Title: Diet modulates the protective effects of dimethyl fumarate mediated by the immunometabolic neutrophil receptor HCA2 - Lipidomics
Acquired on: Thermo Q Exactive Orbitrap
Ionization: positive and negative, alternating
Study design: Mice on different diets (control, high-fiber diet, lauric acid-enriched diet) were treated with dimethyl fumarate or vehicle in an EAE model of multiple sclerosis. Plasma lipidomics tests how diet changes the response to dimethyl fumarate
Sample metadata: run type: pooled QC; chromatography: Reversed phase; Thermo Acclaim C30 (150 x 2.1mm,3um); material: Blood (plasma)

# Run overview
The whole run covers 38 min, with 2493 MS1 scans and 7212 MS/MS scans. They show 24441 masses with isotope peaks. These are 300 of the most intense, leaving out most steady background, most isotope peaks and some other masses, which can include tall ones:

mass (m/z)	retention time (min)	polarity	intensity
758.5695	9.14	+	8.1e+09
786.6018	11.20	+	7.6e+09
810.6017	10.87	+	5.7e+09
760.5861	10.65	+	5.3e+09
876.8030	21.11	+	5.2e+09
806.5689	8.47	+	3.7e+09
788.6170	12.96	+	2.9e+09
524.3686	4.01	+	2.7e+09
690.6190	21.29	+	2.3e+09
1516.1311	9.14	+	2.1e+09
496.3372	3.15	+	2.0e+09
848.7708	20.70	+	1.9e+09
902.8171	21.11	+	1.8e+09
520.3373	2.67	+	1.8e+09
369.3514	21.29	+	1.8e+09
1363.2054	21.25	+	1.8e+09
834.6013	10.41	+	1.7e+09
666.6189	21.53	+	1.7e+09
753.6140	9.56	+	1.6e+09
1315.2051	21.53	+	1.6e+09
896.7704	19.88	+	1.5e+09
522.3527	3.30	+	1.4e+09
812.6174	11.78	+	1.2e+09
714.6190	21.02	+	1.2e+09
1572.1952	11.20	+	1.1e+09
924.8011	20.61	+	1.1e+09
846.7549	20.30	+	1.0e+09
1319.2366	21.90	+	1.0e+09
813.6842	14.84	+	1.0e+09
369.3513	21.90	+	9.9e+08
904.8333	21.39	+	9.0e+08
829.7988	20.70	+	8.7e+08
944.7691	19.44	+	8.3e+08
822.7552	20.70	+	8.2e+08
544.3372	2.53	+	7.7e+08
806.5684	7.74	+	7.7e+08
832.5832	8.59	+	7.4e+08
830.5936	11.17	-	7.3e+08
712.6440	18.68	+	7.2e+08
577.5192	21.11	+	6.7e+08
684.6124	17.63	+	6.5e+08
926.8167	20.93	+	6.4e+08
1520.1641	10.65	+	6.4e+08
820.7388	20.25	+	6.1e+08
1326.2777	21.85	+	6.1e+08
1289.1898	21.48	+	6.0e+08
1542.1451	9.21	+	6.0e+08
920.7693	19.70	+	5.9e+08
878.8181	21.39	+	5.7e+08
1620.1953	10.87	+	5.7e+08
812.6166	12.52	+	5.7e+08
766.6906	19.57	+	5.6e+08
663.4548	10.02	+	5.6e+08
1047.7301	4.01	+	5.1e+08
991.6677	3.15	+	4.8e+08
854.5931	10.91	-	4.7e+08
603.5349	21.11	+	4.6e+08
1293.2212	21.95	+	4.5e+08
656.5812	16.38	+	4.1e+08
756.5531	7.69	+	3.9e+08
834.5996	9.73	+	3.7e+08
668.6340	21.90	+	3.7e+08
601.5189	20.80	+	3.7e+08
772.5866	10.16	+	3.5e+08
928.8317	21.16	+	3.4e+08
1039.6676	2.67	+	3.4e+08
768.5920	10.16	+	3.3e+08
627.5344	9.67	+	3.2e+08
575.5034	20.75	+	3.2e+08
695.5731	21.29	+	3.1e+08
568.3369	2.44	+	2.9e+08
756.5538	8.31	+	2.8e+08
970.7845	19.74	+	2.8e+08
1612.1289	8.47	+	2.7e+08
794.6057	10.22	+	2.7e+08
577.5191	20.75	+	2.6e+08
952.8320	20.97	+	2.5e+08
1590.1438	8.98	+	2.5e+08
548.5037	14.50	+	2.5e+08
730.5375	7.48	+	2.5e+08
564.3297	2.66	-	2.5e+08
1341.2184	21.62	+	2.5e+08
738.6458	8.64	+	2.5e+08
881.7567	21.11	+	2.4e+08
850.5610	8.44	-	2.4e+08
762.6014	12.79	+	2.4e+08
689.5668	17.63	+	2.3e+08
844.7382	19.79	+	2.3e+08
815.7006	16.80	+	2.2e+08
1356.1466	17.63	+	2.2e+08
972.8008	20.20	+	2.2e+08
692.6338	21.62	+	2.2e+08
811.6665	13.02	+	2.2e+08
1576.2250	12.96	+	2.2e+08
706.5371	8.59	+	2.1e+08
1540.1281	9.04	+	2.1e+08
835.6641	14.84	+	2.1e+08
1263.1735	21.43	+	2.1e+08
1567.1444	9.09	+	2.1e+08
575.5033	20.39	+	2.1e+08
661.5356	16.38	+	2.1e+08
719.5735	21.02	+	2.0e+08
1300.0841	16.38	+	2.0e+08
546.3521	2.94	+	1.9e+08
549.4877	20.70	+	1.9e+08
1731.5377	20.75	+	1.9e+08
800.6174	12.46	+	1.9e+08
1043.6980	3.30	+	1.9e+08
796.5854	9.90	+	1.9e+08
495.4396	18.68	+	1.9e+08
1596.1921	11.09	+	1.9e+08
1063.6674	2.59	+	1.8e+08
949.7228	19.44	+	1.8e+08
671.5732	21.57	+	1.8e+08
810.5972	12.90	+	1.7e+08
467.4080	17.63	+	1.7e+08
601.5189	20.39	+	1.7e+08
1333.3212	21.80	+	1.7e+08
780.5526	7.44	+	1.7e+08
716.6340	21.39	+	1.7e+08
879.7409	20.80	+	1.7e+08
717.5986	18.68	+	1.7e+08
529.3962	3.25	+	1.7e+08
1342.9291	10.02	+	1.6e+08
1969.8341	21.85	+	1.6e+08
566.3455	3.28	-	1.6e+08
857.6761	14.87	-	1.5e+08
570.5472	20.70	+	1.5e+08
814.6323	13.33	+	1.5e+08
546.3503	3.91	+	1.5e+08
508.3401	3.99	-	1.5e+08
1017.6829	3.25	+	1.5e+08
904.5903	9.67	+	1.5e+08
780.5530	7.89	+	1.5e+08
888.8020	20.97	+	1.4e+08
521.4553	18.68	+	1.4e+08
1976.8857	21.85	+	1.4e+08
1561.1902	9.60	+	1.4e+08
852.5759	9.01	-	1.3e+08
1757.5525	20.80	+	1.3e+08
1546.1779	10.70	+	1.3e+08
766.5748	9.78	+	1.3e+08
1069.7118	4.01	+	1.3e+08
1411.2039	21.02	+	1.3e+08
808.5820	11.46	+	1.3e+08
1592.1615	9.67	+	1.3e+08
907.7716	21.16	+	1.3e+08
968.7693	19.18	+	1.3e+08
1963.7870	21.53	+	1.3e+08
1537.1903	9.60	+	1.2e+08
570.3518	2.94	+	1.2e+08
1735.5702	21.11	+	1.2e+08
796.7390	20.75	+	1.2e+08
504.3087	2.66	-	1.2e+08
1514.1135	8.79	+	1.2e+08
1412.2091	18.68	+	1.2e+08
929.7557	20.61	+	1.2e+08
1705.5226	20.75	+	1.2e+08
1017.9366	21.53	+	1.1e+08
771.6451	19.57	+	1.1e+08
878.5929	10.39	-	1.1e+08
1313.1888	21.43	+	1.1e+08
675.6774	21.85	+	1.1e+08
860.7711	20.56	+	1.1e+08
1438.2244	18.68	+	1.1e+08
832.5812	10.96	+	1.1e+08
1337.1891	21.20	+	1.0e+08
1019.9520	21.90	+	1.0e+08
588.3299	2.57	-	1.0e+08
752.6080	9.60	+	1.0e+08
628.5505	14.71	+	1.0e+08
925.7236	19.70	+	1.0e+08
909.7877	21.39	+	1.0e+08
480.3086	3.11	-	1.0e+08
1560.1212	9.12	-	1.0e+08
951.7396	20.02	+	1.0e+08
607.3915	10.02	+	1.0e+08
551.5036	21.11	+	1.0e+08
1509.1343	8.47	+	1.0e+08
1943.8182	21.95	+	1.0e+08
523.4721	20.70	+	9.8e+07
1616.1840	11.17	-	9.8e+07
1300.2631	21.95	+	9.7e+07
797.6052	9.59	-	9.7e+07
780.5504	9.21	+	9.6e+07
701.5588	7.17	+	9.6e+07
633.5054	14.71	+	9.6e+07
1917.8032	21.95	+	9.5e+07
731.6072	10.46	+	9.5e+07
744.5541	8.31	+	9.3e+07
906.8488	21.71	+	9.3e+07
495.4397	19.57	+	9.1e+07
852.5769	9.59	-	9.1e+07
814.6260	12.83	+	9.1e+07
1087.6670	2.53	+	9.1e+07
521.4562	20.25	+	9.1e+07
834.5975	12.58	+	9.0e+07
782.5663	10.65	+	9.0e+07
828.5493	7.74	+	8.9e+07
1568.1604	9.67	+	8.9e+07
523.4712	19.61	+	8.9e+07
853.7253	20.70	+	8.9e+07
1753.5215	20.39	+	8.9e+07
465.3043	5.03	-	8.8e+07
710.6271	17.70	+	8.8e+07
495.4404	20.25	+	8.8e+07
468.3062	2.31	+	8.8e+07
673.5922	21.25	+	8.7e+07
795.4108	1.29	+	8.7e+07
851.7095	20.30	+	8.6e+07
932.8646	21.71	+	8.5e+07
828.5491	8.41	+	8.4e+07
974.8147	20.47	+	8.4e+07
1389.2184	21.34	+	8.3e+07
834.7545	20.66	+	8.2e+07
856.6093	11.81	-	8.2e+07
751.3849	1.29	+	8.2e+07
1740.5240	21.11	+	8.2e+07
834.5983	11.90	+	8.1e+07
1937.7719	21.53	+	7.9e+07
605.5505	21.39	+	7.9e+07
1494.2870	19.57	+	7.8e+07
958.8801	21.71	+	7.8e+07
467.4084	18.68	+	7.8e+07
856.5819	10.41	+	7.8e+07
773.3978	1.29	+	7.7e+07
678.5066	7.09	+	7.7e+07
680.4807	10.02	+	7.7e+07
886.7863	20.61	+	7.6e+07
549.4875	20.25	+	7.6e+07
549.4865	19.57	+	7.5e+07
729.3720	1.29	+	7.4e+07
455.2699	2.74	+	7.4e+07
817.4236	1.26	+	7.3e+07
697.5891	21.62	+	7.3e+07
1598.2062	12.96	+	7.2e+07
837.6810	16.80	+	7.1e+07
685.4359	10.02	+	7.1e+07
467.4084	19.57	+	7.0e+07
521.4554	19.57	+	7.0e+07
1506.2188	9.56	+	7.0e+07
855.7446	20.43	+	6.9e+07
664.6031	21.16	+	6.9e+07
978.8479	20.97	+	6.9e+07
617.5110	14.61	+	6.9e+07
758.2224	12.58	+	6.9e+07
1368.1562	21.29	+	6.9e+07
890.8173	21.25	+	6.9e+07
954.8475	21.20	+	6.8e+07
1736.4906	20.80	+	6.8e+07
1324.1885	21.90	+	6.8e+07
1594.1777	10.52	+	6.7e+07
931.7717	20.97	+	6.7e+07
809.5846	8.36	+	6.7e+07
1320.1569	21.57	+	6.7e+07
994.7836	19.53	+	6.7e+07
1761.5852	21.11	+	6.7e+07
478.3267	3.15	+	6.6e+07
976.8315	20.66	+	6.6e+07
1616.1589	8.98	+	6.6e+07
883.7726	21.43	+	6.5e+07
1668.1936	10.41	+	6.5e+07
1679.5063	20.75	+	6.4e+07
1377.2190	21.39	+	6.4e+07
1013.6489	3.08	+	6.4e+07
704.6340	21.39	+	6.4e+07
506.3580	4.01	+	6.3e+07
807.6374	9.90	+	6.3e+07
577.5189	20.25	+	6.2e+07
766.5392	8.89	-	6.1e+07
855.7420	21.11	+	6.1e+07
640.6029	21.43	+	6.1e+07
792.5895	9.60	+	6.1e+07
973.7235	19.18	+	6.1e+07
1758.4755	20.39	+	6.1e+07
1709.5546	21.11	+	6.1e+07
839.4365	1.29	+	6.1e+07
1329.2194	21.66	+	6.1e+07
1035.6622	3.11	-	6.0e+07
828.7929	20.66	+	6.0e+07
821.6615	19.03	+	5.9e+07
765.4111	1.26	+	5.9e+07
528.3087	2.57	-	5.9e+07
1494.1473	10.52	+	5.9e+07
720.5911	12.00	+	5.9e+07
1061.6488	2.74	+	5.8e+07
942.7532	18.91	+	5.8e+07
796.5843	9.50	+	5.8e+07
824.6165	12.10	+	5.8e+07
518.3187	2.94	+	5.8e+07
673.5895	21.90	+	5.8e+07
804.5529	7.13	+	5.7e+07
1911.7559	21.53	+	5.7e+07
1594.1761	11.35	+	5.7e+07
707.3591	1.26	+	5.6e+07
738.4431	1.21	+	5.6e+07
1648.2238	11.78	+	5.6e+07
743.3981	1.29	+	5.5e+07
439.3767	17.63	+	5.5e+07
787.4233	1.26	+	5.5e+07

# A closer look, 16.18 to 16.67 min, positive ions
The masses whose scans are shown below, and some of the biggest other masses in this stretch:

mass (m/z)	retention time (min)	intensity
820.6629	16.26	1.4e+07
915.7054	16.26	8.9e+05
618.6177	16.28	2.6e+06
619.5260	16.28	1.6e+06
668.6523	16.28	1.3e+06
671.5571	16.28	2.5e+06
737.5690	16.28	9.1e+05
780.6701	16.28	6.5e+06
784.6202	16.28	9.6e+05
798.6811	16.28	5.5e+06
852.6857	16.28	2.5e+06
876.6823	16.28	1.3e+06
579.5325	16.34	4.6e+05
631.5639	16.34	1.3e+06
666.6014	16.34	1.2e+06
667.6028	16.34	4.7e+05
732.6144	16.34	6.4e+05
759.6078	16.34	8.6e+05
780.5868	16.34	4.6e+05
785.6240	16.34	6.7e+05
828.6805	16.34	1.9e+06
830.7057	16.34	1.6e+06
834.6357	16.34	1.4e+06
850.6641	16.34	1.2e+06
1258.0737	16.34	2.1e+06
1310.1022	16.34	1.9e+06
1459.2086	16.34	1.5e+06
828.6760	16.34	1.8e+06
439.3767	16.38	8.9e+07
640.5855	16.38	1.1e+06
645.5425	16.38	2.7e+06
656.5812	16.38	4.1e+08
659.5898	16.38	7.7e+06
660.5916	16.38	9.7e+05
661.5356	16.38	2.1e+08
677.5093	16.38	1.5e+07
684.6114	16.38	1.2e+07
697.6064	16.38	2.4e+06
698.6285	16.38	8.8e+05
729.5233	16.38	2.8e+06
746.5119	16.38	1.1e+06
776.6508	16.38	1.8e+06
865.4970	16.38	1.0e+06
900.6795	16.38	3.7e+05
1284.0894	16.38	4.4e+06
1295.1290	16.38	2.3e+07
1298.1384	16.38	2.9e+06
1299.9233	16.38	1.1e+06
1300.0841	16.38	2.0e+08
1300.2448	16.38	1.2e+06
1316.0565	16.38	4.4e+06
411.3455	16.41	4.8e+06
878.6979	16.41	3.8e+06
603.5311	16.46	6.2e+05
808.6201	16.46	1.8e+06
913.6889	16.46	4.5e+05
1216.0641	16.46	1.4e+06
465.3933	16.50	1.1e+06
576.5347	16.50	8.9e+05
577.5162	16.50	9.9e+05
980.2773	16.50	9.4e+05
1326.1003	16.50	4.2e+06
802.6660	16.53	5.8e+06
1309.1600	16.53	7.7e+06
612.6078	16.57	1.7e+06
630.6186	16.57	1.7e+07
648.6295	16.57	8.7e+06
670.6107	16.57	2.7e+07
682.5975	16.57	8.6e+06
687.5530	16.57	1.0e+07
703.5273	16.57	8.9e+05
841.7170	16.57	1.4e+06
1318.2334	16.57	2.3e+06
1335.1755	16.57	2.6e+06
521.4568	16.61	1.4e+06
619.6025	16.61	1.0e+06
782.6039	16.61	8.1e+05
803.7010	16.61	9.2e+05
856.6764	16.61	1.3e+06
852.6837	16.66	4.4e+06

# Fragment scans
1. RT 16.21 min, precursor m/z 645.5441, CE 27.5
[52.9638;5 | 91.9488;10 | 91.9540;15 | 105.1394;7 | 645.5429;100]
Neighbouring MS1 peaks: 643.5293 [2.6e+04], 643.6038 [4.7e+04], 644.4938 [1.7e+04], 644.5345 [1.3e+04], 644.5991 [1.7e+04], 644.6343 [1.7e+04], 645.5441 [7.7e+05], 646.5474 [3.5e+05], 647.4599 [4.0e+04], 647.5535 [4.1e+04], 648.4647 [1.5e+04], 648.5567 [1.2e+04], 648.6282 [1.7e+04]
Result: Reads as inorganic or metal-containing ion. (p = 0.65)

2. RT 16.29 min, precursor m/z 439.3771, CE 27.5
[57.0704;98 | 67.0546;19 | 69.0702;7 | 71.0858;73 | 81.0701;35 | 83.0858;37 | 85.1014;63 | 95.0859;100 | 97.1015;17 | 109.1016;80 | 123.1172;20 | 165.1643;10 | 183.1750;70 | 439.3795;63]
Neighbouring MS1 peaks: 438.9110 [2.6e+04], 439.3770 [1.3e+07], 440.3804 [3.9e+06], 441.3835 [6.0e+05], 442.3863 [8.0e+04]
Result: The ion is C27H51O4+. (p = 0.99). Likely class: Glycerolipids.
Peaks:
  57.0704 C4H9+
  67.0546 C5H7+
  69.0702 C5H9+
  71.0858 C5H11+
  81.0701 C6H9+
  83.0858 C6H11+
  85.1014 C6H13+
  95.0859 C7H11+
  97.1015 C7H13+
  109.1016 C8H13+
  123.1172 C9H15+
  165.1643 C12H21+
  183.1750 C12H23O+
  439.3795 precursor

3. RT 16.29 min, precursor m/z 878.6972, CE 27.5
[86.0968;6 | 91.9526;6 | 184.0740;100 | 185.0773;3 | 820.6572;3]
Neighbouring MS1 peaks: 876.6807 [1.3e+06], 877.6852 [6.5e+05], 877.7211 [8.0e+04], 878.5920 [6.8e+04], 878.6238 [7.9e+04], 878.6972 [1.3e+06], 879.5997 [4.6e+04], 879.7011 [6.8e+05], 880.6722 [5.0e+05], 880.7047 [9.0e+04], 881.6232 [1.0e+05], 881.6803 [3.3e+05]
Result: ether phosphatidylcholine; PC O-44:5; C52H96NO7P; [M+H]+.
Peaks:
  86.0968 C5H12N+
  184.0740 C5H15NO4P+

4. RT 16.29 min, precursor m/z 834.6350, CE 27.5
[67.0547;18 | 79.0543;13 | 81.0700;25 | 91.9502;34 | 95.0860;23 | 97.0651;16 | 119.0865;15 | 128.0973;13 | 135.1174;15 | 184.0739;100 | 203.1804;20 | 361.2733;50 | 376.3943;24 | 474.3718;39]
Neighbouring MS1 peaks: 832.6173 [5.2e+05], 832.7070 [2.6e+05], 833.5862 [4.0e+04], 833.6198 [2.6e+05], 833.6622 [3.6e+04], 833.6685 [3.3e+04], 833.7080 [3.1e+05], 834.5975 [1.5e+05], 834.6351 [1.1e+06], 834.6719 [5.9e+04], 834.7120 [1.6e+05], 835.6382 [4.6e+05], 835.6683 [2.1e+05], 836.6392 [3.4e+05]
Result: Best ion formula, uncertain: C49H89NO7P+. (p = 0.67).
Peaks:
  67.0547 C5H7+
  79.0543 C6H7+
  81.0700 C6H9+
  95.0860 C7H11+
  97.0651 C6H9O+
  119.0865 C9H11+
  135.1174 C10H15+
  184.0739 C5H15NO4P+
  203.1804 C15H23+
  361.2733 C23H37O3+
  376.3943 C26H50N+
  474.3718 C26H53NO4P+

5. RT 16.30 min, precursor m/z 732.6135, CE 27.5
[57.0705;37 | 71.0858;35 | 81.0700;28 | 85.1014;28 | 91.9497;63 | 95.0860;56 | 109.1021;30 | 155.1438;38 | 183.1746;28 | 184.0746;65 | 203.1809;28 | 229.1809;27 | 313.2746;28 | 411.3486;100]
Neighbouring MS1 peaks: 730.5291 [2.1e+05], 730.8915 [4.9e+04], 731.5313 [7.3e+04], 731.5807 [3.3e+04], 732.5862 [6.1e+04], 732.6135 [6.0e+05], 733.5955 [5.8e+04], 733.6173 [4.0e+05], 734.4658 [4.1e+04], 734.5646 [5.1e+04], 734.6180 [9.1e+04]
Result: Fragments with one fitting formula: 109.1021 C8H13+, 95.0860 C7H11+, 85.1014 C6H13+, 81.0700 C6H9+, 71.0858 C5H11+, 57.0705 C4H9+. No formula scored well. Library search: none.

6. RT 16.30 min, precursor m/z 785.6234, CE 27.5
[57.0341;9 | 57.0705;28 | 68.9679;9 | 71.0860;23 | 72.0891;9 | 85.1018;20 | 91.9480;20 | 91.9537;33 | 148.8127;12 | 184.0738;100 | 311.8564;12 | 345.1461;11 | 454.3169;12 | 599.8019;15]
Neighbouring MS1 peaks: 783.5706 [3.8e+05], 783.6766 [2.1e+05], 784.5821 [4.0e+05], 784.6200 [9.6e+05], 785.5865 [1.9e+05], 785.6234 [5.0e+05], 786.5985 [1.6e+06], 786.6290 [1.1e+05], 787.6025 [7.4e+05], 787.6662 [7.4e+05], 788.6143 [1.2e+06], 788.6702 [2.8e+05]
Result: Fragments with one fitting formula: 85.1018 C6H13+, 71.0860 C5H11+, 57.0705 C4H9+, 57.0341 C3H5O+. No formula scored well. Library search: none.

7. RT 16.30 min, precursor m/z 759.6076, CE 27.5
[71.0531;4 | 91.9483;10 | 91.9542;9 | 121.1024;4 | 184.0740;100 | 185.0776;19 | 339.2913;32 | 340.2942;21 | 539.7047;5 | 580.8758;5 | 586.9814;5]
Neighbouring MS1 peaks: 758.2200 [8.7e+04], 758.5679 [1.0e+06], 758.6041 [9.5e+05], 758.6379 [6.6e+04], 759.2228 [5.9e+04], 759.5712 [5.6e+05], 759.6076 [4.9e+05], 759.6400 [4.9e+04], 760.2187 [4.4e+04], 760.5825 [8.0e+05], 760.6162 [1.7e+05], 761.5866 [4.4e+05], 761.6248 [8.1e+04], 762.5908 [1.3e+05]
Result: Best ion formula, uncertain: C43H85NO7P+. The spectrum may be mixed.

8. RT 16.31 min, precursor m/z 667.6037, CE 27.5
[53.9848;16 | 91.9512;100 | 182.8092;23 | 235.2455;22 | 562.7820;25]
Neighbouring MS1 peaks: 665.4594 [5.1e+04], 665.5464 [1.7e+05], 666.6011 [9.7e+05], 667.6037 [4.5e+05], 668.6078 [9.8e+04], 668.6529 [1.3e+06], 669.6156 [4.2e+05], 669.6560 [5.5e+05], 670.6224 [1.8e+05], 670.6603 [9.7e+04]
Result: Reads as inorganic or metal-containing ion. (p = 0.65)

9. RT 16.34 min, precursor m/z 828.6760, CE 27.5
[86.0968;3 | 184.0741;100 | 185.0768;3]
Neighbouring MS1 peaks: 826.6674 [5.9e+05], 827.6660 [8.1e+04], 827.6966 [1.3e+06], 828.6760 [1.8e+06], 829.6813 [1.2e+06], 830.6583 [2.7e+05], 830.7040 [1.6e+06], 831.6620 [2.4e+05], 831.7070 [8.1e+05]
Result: Likely formula C48H94NO7P ([M+H]+, ion C48H95NO7P+). (p = 0.85).
Peaks:
  184.0741 C5H15NO4P+

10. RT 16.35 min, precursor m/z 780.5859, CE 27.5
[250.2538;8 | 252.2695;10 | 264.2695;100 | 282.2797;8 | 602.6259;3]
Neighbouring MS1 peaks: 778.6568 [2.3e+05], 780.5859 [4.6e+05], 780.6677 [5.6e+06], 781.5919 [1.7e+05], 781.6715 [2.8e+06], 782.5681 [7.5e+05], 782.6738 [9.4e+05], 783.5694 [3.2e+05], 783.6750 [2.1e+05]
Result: Best ion formula, uncertain: C43H84NNaO7P+. The spectrum may be mixed.
Peaks:
  250.2538 C17H32N+
  252.2695 C17H34N+
  264.2695 C18H34N+
  282.2797 C18H36NO+

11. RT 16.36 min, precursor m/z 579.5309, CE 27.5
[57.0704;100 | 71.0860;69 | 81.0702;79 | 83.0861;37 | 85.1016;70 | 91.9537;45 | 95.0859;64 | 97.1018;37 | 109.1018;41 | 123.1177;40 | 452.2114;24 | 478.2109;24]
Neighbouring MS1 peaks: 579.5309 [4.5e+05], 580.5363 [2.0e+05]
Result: Likely formula C37H72O5 ([M+H-H2O]+, ion C37H71O4+). (p = 0.83).
Peaks:
  57.0704 C4H9+
  71.0860 C5H11+
  81.0702 C6H9+
  83.0861 C6H11+
  85.1016 C6H13+
  95.0859 C7H11+
  97.1018 C7H13+
  109.1018 C8H13+
  123.1177 C9H15+

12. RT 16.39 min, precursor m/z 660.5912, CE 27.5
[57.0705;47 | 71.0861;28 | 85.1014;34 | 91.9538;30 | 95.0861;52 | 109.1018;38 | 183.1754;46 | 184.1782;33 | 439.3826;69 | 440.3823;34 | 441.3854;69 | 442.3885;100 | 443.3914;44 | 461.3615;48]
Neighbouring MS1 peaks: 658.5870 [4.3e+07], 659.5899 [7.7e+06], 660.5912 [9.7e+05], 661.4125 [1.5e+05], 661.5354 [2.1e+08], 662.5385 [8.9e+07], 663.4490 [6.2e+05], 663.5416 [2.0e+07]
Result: Fragments with one fitting formula: 109.1018 C8H13+, 95.0861 C7H11+, 85.1014 C6H13+, 71.0861 C5H11+, 57.0705 C4H9+. No formula scored well. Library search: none.

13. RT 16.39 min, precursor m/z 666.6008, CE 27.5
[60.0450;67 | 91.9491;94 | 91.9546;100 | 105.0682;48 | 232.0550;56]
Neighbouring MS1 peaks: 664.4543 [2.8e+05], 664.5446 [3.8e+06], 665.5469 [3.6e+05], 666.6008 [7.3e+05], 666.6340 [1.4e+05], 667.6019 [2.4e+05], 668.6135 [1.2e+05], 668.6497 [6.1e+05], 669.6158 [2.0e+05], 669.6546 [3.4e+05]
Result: Best ion formula, uncertain: C41H80NO5+. A better scan would help confirm this. Much of the strong signal is not assigned to this ion.

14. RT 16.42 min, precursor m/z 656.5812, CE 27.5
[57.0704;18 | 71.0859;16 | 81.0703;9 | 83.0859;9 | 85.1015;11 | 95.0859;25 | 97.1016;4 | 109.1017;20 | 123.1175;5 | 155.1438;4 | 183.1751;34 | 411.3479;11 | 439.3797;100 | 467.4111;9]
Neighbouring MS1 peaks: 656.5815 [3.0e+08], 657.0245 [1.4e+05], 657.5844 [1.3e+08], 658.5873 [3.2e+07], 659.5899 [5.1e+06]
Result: Level 3: TG 36:0 | C39H74O6 | [M+NH4]+.
Peaks:
  57.0704 C4H9+
  71.0859 C5H11+
  81.0703 C6H9+
  83.0859 C6H11+
  85.1015 C6H13+
  95.0859 C7H11+
  109.1017 C8H13+
  123.1175 C9H15+
  183.1751 C12H23O+
  411.3479 C25H47O4+
  439.3797 C27H51O4+
  467.4111 C29H55O4+

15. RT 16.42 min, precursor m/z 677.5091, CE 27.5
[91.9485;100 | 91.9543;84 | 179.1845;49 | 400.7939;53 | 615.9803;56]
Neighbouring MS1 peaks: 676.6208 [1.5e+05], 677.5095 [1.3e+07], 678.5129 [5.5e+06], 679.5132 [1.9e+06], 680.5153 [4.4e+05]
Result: Appears at about the same time as scan 14, and together they fit one molecule, C39H74O6, as [M+NH4]+ there and [M+K]+ here. The ion is then C39H74KO6+.

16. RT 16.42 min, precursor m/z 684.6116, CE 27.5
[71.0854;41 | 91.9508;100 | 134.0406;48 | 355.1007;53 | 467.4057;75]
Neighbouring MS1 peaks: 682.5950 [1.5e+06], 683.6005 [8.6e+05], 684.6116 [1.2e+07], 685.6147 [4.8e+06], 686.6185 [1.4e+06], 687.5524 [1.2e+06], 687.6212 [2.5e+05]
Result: Best ion formula, uncertain: C41H82NO6+.

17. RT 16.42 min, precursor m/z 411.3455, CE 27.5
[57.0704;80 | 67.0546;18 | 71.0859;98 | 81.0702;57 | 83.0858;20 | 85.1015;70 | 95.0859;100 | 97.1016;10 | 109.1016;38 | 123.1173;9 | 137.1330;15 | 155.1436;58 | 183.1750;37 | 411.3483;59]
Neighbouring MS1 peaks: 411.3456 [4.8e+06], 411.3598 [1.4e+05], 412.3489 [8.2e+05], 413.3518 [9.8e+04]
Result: Best ion formula, uncertain: C25H47O4+.
Peaks:
  57.0704 C4H9+
  67.0546 C5H7+
  71.0859 C5H11+
  81.0702 C6H9+
  83.0858 C6H11+
  85.1015 C6H13+
  95.0859 C7H11+
  97.1016 C7H13+
  109.1016 C8H13+
  123.1173 C9H15+
  137.1330 C10H17+
  155.1436 C10H19O+
  183.1750 C12H23O+
  411.3483 precursor

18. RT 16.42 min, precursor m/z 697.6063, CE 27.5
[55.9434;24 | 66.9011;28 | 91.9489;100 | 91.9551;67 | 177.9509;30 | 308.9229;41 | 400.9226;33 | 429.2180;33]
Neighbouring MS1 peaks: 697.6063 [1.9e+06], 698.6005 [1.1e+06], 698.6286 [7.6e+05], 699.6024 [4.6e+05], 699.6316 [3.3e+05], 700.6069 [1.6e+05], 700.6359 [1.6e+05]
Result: Reads as inorganic or metal-containing ion. (p = 0.65)

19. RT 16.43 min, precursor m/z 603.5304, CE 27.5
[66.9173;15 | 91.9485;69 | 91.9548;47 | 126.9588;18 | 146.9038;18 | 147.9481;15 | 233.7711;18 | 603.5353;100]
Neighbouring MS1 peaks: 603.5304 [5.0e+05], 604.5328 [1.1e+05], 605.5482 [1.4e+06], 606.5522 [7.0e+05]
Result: Reads as inorganic or metal-containing ion. (p = 0.65)

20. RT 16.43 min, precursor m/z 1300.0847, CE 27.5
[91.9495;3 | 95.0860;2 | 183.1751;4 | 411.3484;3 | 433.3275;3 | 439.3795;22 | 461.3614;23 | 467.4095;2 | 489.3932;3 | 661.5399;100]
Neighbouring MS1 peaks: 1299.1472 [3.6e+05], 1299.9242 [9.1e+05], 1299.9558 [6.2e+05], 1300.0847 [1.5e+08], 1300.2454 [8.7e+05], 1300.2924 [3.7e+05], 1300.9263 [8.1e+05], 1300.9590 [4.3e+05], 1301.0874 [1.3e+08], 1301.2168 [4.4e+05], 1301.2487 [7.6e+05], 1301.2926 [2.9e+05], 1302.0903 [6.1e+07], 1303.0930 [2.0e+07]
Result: Comes out with scan 14, and together they fit one molecule, C39H74O6, as [M+NH4]+ there and [2M+Na]+ here. The ion is then C78H148NaO12+.

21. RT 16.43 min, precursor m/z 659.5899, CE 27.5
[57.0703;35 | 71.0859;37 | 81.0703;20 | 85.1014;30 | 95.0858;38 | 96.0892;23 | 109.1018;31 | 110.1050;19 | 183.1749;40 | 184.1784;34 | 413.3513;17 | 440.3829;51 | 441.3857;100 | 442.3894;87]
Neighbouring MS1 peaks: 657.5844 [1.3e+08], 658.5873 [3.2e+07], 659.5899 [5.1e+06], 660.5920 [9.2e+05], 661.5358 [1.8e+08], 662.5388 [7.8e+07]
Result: Fragments with one fitting formula: 109.1018 C8H13+, 95.0858 C7H11+, 85.1014 C6H13+, 81.0703 C6H9+, 71.0859 C5H11+, 57.0703 C4H9+. No formula scored well. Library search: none.

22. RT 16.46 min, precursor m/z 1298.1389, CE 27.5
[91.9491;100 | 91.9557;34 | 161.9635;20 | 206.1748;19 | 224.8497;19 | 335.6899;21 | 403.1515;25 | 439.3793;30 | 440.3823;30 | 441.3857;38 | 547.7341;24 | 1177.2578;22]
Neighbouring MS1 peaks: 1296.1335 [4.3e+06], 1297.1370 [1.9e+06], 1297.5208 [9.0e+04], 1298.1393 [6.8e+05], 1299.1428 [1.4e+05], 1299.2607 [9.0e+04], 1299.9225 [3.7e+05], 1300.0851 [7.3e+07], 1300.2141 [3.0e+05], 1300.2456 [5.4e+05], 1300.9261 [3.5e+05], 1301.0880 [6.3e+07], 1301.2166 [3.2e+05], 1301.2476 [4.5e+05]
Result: Best ion formula, uncertain: C82H153O10+. This ion alone may not settle the call. Much of the strong signal is not assigned to this ion.

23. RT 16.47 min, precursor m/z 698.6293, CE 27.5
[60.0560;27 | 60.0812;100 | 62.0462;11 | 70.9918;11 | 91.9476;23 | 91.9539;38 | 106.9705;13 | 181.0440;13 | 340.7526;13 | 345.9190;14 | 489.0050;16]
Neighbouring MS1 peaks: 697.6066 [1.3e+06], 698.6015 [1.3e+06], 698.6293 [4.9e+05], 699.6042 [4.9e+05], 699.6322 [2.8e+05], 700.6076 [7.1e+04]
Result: Best ion formula, uncertain: C42H84NO6+. Much of the strong signal is not assigned to this ion. The spectrum may be mixed.

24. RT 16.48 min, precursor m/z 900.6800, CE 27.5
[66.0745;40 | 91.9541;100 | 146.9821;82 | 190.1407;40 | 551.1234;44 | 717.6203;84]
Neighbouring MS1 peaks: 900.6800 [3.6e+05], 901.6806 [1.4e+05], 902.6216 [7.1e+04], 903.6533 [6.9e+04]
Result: Appears at about the same time as scan 3, and the two masses fit one molecule, C52H96NO7P, as [M+H]+ there and [M+Na]+ here. That would make the ion C52H96NNaO7P+.

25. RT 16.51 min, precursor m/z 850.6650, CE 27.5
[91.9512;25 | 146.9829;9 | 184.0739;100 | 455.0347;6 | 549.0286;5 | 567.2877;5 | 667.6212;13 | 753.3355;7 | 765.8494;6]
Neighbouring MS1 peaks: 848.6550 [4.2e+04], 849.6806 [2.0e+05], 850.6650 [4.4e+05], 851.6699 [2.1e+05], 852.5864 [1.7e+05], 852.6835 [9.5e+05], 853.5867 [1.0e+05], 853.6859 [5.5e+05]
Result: Tentatively the lipid PC O-42:5 (C50H92NO7P, [M+H]+). (p = 0.63).
Peaks:
  184.0739 C5H15NO4P+

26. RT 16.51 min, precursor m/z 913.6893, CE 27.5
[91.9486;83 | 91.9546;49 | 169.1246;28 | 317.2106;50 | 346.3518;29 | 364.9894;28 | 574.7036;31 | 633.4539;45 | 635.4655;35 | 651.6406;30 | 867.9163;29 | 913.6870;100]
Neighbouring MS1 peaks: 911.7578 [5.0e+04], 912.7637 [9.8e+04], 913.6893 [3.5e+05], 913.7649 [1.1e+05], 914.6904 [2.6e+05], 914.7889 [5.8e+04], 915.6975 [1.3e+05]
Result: Best ion formula, uncertain: C57H94NaO7+. A better scan would help confirm this.

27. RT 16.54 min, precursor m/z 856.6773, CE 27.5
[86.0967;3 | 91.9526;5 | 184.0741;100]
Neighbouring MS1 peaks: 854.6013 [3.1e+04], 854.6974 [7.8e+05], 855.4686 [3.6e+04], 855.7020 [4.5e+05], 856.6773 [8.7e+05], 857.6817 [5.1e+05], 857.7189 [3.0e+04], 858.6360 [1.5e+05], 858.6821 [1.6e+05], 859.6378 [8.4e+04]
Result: Best ion formula, uncertain: C49H95NO8P+. (p = 0.79).
Peaks:
  184.0741 C5H15NO4P+

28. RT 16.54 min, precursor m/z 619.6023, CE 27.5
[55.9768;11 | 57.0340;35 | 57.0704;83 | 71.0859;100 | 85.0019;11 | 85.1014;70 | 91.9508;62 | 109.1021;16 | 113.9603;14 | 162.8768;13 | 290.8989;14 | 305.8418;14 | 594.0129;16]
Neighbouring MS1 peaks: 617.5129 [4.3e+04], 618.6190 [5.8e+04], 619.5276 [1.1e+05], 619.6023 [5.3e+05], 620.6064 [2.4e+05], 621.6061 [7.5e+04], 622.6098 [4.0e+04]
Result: Tentative formulas, best first: C41H79O3+, score 0.71. If right, neutral C41H78O3, [M+H]+. If C41H79O3+: assigned product ions: 109.1021 C8H13+, 85.1014 C6H13+, 71.0859 C5H11+, 57.0704 C4H9+, 57.0340 C3H5O+. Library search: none.

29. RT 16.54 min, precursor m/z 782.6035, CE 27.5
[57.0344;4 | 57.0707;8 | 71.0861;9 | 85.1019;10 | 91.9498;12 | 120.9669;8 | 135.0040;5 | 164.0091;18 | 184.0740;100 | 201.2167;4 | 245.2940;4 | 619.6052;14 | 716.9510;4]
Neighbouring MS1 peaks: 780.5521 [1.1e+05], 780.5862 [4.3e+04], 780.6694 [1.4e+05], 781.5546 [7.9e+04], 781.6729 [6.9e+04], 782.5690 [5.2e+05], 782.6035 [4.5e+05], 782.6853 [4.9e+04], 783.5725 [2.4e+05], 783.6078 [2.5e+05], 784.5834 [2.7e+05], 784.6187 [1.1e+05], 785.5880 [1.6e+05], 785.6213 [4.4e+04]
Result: Best ion formula, uncertain: C43H86NNaO7P+. (p = 0.50) The spectrum may be mixed.
Peaks:
  57.0344 C3H5O+
  57.0707 C4H9+
  71.0861 C5H11+
  85.1019 C6H13+
  164.0091 C2H8NNaO4P+

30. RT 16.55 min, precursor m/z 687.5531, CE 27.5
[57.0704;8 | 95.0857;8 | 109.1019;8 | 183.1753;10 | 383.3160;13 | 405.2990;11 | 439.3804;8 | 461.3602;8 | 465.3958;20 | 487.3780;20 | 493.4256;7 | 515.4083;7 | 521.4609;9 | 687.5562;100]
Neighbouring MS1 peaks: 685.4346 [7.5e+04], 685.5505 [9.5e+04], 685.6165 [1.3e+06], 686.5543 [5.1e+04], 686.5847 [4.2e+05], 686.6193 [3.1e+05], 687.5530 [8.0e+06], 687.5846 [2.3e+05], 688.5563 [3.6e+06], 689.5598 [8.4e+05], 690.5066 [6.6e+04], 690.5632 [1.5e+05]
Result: Best ion formula, uncertain: C41H76NaO6+.
Peaks:
  57.0704 C4H9+
  95.0857 C7H11+
  109.1019 C8H13+
  183.1753 C12H23O+
  461.3602 C27H50NaO4+
  487.3780 C29H52NaO4+
  515.4083 C31H56NaO4+
  521.4609 C33H61O4+
  687.5562 precursor

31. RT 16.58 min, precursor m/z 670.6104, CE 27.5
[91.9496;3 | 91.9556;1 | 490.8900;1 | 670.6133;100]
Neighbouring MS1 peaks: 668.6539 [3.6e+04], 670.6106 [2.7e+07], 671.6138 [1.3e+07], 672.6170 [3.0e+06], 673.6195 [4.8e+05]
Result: The ion is C42H81NNaO3+. This ion alone may not settle the call.

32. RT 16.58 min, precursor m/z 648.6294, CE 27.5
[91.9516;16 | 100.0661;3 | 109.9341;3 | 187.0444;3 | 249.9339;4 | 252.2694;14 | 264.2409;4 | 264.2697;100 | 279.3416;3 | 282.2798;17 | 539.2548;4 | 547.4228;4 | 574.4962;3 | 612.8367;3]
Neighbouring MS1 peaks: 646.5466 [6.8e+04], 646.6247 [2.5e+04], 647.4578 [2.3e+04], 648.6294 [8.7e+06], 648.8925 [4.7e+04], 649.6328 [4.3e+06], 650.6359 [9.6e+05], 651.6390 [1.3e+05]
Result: Elutes with scan 31, and the two masses fit one molecule, C42H81NO3, as [M+Na]+ there and [M+H]+ here. Level 3: Cer 18:1;O2/24:1 | C42H81NO3 | [M+H]+.
Peaks:
  252.2694 C17H34N+
  264.2697 C18H34N+
  282.2798 C18H36NO+

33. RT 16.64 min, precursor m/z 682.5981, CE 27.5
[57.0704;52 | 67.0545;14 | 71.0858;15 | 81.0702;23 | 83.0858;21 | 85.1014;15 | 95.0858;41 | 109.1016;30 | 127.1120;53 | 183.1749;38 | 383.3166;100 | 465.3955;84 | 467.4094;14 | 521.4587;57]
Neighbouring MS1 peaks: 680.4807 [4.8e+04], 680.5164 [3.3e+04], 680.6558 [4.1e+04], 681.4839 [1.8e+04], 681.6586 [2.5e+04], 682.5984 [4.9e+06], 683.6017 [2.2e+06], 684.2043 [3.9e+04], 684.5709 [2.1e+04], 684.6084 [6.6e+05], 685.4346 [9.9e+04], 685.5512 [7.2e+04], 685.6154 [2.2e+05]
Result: Elutes with scan 30, and together they fit one molecule, C41H76O6, as [M+Na]+ there and [M+NH4]+ here. [M+NH4]+ of TG 38:1, C41H76O6 (rule-based lipid annotation). Sum composition; the individual chains are not resolved.
Peaks:
  57.0704 C4H9+
  67.0545 C5H7+
  71.0858 C5H11+
  81.0702 C6H9+
  83.0858 C6H11+
  85.1014 C6H13+
  95.0858 C7H11+
  109.1016 C8H13+
  127.1120 C8H15O+
  183.1749 C12H23O+
  383.3166 C23H43O4+
  465.3955 C29H53O4+
  467.4094 C29H55O4+
  521.4587 C33H61O4+

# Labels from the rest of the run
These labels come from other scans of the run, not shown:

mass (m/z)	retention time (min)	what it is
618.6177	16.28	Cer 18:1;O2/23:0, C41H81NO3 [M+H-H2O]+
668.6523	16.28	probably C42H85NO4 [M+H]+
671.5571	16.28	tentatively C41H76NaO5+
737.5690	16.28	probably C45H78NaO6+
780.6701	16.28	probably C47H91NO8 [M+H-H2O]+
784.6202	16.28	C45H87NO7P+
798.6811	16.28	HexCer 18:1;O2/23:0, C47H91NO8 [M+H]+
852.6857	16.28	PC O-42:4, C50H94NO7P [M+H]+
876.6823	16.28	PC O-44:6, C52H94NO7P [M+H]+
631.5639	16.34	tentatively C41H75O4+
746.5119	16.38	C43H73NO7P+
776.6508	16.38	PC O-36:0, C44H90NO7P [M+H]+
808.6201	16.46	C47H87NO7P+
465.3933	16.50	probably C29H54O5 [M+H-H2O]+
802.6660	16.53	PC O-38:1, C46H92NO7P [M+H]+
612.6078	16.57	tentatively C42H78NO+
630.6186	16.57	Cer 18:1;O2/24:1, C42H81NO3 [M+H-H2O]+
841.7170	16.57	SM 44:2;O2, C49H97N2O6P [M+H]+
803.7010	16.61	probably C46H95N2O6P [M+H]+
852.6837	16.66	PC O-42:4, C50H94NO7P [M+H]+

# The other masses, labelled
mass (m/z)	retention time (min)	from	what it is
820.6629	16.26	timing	probably [M+Na]+ of the molecule that gives 798.6811 (HexCer 18:1;O2/23:0)
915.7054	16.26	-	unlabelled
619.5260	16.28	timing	probably [M+Na]+ of the molecule that gives 579.5325 (C37H72O5)
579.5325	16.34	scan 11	probably C37H72O5 [M+H-H2O]+
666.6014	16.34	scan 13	tentatively C41H80NO5+ (the spectrum may be mixed)
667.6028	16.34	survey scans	probably an isotope peak of 666.6014
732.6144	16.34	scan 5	unlabelled
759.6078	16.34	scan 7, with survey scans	probably an isotope peak of 758.6040
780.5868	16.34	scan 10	tentatively C43H84NNaO7P+ (the spectrum may be mixed)
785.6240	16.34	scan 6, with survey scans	probably an isotope peak of 784.6202
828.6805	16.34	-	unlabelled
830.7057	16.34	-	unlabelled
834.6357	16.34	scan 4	tentatively C49H89NO7P+
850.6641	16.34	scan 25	tentatively PC O-42:5, C50H92NO7P [M+H]+
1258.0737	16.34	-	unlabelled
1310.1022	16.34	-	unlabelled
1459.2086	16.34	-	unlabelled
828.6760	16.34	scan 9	probably C48H94NO7P [M+H]+
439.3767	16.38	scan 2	C27H51O4+
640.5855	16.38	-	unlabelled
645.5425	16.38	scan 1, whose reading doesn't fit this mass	unlabelled
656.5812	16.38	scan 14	TG 36:0, C39H74O6 [M+NH4]+
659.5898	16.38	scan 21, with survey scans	probably an isotope peak of 656.5812
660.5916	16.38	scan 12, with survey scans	probably an isotope peak of 656.5812
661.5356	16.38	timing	probably [M+Na]+ of the molecule that gives 656.5812 (TG 36:0)
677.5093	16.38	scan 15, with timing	probably [M+K]+ of the molecule that gives 656.5812 (TG 36:0)
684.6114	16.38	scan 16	tentatively C41H82NO6+
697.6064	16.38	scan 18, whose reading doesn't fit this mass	unlabelled
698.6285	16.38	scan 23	tentatively C42H84NO6+ (the spectrum may be mixed)
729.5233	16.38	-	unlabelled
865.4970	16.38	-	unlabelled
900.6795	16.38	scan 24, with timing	probably [M+Na]+ of the molecule that gives 878.6979 (PC O-44:5)
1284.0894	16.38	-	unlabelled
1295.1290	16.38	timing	probably [2M+NH4]+ of the molecule that gives 656.5812 (TG 36:0)
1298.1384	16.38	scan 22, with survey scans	probably an isotope peak of 1295.1290, and not the ion that its scan alone suggests
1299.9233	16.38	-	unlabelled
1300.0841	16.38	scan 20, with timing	probably [2M+Na]+ of the molecule that gives 656.5812 (TG 36:0)
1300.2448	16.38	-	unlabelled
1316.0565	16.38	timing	probably [2M+K]+ of the molecule that gives 656.5812 (TG 36:0)
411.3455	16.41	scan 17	tentatively C25H47O4+
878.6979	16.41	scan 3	PC O-44:5, C52H96NO7P [M+H]+
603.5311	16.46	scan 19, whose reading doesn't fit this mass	unlabelled
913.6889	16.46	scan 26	tentatively C57H94NaO7+
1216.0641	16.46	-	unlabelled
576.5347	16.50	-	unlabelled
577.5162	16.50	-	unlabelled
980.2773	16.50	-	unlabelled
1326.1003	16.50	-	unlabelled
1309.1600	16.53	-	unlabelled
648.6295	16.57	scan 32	Cer 18:1;O2/24:1, C42H81NO3 [M+H]+
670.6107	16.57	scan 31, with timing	probably [M+Na]+ of the molecule that gives 648.6295 (Cer 18:1;O2/24:1)
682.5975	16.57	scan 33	TG 38:1, C41H76O6 [M+NH4]+
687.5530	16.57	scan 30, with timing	probably [M+Na]+ of the molecule that gives 682.5975 (TG 38:1)
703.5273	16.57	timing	probably [M+K]+ of the molecule that gives 682.5975 (TG 38:1)
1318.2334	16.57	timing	probably [2M+Na]+ of the molecule that gives 648.6295 (Cer 18:1;O2/24:1)
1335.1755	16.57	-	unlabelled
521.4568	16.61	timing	probably an in-source fragment of the molecule that gives 682.5975 (TG 38:1)
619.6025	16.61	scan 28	unlabelled
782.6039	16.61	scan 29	tentatively C43H86NNaO7P+ (the spectrum may be mixed)
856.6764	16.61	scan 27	tentatively C49H95NO8P+

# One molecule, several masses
- At 16.28 min, 2 masses probably come from one molecule, HexCer 18:1;O2/23:0 (C47H91NO8): 798.6811 [M+H]+ and 820.6629 [M+Na]+.
- At 16.34 min, 2 masses probably come from one molecule, C37H72O5: 579.5325 [M+H-H2O]+ and 619.5260 [M+Na]+.
- At 16.38 min, 6 masses probably come from one molecule, TG 36:0 (C39H74O6): 656.5812 [M+NH4]+, 661.5356 [M+Na]+, 677.5093 [M+K]+, 1300.0841 [2M+Na]+, 1295.1290 [2M+NH4]+ and 1316.0565 [2M+K]+.
- At 16.41 min, 2 masses probably come from one molecule, PC O-44:5 (C52H96NO7P): 878.6979 [M+H]+ and 900.6795 [M+Na]+.
- At 16.57 min, 3 masses probably come from one molecule, Cer 18:1;O2/24:1 (C42H81NO3): 648.6295 [M+H]+, 670.6107 [M+Na]+ and 1318.2334 [2M+Na]+.
- At 16.57 min, 4 masses probably come from one molecule, TG 38:1 (C41H76O6): 682.5975 [M+NH4]+, 687.5530 [M+Na]+, 703.5273 [M+K]+ and 521.4568 fragment.